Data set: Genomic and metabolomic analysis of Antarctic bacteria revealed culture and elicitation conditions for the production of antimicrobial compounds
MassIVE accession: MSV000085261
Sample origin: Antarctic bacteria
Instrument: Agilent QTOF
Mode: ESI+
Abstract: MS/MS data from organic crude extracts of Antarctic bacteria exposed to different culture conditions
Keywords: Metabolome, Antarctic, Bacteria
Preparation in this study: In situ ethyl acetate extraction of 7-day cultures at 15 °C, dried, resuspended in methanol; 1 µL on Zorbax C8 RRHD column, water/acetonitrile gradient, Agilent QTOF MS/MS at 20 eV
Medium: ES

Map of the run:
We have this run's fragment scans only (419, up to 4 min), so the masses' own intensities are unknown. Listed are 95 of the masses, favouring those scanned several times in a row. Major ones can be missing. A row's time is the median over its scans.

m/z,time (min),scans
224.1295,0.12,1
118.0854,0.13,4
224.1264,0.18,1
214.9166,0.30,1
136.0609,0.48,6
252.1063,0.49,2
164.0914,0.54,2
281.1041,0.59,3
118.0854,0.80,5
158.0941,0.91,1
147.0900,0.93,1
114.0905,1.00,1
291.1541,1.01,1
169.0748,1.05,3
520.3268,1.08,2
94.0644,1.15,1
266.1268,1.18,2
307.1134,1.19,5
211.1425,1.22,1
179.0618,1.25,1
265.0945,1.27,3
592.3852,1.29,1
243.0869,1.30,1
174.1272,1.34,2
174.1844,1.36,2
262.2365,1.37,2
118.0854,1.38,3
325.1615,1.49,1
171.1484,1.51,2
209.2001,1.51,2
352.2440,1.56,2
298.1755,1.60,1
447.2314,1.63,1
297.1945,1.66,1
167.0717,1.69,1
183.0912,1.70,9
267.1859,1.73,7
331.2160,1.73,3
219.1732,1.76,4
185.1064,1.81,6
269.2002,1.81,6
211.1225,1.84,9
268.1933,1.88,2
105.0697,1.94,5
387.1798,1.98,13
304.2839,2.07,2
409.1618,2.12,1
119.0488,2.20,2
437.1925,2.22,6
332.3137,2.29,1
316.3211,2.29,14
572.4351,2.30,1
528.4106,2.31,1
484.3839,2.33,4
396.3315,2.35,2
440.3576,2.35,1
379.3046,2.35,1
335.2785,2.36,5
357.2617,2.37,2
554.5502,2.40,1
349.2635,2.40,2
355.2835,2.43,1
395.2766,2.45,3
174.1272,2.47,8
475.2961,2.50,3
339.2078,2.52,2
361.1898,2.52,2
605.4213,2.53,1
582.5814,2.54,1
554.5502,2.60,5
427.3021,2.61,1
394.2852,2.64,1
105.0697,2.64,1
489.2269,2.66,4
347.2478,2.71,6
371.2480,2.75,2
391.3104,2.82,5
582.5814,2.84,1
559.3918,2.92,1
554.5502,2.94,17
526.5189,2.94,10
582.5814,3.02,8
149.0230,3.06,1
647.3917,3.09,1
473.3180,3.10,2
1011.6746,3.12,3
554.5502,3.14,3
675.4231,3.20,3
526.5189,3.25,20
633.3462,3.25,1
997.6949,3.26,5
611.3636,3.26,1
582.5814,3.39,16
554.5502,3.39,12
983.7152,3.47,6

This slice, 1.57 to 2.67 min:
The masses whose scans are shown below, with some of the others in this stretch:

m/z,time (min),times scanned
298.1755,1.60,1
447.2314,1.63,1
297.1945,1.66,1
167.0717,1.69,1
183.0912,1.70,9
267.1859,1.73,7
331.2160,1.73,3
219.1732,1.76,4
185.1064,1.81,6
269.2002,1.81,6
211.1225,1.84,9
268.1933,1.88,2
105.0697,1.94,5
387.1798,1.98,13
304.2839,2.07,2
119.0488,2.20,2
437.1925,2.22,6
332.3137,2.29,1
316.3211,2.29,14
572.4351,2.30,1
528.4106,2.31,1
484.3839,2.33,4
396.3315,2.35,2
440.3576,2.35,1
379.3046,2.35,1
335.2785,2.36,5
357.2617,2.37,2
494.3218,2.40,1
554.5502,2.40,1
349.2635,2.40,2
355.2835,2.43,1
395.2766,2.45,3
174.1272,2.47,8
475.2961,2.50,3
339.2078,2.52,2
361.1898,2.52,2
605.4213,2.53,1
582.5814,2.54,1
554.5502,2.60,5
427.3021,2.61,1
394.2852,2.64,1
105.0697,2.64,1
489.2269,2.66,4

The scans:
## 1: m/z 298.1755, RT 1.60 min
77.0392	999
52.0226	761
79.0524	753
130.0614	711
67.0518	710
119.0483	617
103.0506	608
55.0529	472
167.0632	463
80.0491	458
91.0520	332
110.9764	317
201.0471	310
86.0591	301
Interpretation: By mass alone: 86.0591 C4H8NO+, 55.0529 C4H7+. No formula scored well. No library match.

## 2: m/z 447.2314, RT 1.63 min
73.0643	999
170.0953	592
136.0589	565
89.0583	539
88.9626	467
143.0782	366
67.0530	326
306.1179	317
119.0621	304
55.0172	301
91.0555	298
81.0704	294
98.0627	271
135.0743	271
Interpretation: By mass alone: 89.0583 C4H9O2+, 81.0704 C6H9+, 55.0172 C3H3O+. Possible markers: 89.0583 (polyethylene glycol unit). No formula scored well. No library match.

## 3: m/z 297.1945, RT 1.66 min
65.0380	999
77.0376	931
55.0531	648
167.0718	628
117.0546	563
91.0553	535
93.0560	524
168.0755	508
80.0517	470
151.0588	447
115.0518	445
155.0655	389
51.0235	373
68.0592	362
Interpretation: Fragment formulas: 77.0376 C6H5+, 65.0380 C5H5+. Ion formula probably C19H25N2O+. Some main peaks are unassigned, so the spectrum may be mixed.

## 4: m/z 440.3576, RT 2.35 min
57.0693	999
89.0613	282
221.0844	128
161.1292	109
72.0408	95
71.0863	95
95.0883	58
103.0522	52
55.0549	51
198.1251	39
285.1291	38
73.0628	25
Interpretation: Assigned product ions: 71.0863 C5H11+, 57.0693 C4H9+, 55.0549 C4H7+. Likely formula C22H46O7 ([M+NH4]+, ion C22H50NO7+). Confidence 0.81.
Chance of each structure for C22H46O7 [M+NH4]+:
- CCCCCCCCCCOCCOCCOCCOCCOCCOCCO: 0.50
- none of these: 0.50

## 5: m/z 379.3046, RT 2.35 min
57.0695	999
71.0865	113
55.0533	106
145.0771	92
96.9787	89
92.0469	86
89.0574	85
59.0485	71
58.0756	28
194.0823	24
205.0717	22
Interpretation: Peaks explained: 71.0865 C5H11+, 57.0695 C4H9+. Likely formula C20H42O6 ([M+H]+, ion C20H43O6+). Confidence 0.84. Likely class: Organooxygen compounds.
Chance of each structure for C20H42O6 [M+H]+:
- 2-[2-[2-[2-(2-decoxyethoxy)ethoxy]ethoxy]ethoxy]ethanol, CCCCCCCCCCOCCOCCOCCOCCOCCO: 0.46
- CCCCCCC(C)CCOCCOCCOCCOCCOCCO: 0.05
- CCCCC(CC)COCCOCCOCCOCCOCCOCC (in silico): 0.03
- none of these: 0.46

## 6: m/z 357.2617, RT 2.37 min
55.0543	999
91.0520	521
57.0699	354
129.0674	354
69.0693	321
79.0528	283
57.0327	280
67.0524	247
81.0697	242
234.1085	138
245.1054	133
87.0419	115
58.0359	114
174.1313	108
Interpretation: Assigned ions: 69.0693 C5H9+, 57.0699 C4H9+, 55.0543 C4H7+. Ion formula probably C20H37O5+. Confidence 0.73.

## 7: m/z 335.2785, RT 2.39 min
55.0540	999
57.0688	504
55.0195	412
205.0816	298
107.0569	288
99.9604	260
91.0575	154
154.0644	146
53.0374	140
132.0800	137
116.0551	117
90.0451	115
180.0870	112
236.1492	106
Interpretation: Ion formula C18H39O5+; adduct and structure open. This scan alone may not settle the call. Some main peaks are unassigned, so the spectrum may be mixed.

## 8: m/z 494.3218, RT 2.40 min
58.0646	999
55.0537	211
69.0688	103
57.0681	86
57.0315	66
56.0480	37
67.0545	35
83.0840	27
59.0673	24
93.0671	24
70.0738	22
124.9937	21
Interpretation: A weak lead: LPE 19:1, C24H48NO7P, [M+H]+. This scan alone may not settle the call. Confidence 0.53.

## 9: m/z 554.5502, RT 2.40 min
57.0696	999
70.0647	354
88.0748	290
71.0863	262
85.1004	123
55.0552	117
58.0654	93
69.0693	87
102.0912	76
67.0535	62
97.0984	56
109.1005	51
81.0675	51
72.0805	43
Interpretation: Assigned ions: 85.1004 C6H13+, 71.0863 C5H11+, 57.0696 C4H9+, 55.0552 C4H7+. Ion formula probably C35H72NO3+. Confidence 0.88.

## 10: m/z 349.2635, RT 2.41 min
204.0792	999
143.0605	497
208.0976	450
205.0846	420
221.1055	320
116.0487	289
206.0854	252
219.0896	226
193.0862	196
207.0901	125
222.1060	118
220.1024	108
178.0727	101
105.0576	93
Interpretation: Fragment formulas: 221.1055 C15H13N2+, 143.0605 C9H7N2+, 116.0487 C8H6N+. Likely formula C24H32N2 ([M+H]+, ion C24H33N2+).

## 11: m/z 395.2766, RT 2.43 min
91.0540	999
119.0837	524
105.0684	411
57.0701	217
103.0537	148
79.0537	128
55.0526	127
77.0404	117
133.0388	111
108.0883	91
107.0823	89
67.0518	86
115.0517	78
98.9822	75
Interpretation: Likely formula C23H38O5 ([M+H]+, ion C23H39O5+). This scan alone may not settle the call. Confidence 0.71.
Chance of each structure for C23H38O5 [M+H]+:
- Gemeprost, CCCCC(C)(C)C(O)C=CC1C(O)CC(=O)C1CCCCC=CC(=O)OC: 0.18
- none of these: 0.82

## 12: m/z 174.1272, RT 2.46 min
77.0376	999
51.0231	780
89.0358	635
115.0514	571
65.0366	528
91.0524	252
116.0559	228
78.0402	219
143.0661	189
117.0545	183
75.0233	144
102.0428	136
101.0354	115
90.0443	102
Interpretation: Ion formula C12H16N+; adduct and structure open. This scan alone may not settle the call. Some main peaks are unassigned, so the spectrum may be mixed.

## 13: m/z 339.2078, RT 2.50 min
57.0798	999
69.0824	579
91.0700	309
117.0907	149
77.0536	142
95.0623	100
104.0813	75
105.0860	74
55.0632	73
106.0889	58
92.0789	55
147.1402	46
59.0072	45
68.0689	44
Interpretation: Ion formula probably C21H27N2O2+. This scan alone may not settle the call. Some main peaks are unassigned, so the spectrum may be mixed.

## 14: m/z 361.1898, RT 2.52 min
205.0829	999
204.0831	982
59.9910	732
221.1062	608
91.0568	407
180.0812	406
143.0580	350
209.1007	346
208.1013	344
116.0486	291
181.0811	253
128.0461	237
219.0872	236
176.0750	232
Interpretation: Ion formula probably C21H26N2NaO2+. This ion alone may not settle the call. Some main peaks are unassigned, so the spectrum may be mixed.

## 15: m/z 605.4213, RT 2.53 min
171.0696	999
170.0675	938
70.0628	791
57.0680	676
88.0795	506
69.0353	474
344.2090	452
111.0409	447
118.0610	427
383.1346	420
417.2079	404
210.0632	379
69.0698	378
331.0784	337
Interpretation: Ion formula C30H62NaO10+; adduct and structure open. This ion alone may not settle the call. Some main peaks are unassigned, so the spectrum may be mixed.

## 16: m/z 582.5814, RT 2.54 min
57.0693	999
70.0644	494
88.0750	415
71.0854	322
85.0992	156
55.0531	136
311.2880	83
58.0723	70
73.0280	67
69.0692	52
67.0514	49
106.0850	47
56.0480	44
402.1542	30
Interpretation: Ranked ion formulas (unconfirmed): C37H76NO3+, score 0.76. The first would be C37H75NO3 as [M+H]+. Assuming C37H76NO3+: assigned product ions: 88.0750 C4H10NO+, 71.0854 C5H11+, 70.0644 C4H8N+, 57.0693 C4H9+. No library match.

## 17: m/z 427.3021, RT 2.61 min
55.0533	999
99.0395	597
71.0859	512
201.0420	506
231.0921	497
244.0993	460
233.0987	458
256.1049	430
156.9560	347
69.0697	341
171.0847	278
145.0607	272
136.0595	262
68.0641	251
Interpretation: By mass alone: 71.0859 C5H11+, 69.0697 C5H9+, 55.0533 C4H7+. No formula scored well. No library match.

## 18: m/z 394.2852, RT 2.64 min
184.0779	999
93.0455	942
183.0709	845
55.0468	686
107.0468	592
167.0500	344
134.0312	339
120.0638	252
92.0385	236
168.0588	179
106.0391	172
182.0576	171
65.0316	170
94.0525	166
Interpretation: By mass alone: 120.0638 C4H10NO3+. No formula scored well. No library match.

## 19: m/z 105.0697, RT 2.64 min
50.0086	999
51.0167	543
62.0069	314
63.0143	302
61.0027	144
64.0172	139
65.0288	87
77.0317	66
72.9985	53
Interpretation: Ion formula C8H9+; adduct and structure open. Some main peaks are unassigned, so the spectrum may be mixed.

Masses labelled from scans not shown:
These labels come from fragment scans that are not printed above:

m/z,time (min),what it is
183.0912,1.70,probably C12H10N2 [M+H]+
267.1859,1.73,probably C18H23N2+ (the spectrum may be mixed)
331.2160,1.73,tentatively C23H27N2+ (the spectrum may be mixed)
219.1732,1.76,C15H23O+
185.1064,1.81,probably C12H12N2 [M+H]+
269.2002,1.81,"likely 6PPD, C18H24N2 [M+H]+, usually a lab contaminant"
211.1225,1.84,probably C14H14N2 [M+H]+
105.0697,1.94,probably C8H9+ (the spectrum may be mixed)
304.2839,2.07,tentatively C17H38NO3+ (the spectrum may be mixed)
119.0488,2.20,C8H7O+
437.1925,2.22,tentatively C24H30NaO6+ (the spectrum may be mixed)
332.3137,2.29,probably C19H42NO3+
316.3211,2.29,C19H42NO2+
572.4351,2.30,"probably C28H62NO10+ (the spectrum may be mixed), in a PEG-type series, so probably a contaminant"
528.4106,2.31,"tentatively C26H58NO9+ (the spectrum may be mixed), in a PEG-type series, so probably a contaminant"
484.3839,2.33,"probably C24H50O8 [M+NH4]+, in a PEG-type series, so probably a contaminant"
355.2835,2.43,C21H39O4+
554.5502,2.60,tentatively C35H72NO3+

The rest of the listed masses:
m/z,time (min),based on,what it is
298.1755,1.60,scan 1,unknown
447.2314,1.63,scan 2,unknown
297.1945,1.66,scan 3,tentatively C19H25N2O+ (the spectrum may be mixed)
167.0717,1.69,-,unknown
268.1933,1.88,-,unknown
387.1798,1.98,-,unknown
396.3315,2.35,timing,probably [M+NH4]+ of the molecule that gives 379.3046 (C20H42O6)
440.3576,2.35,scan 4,"probably C22H46O7 [M+NH4]+, in a PEG-type series, so probably a contaminant"
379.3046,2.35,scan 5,probably C20H42O6 [M+H]+
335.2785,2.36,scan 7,probably C18H39O5+ (the spectrum may be mixed)
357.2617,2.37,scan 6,tentatively C20H37O5+
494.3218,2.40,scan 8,"tentatively LPE 19:1, C24H48NO7P [M+H]+"
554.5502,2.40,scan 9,tentatively C35H72NO3+
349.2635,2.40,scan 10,probably C24H32N2 [M+H]+
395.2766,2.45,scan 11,probably C23H38O5 [M+H]+
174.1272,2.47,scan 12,probably C12H16N+ (the spectrum may be mixed)
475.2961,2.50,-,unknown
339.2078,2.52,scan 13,tentatively C21H27N2O2+ (the spectrum may be mixed)
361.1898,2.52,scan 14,tentatively C21H26N2NaO2+ (the spectrum may be mixed)
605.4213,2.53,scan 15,probably C30H62NaO10+ (the spectrum may be mixed)
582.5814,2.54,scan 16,unknown
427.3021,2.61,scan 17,unknown
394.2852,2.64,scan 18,unknown
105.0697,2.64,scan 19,probably C8H9+ (the spectrum may be mixed)
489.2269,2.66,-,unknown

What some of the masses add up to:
- At 2.35 min, 2 masses probably come from one molecule, C20H42O6: 379.3046 [M+H]+ and 396.3315 [M+NH4]+.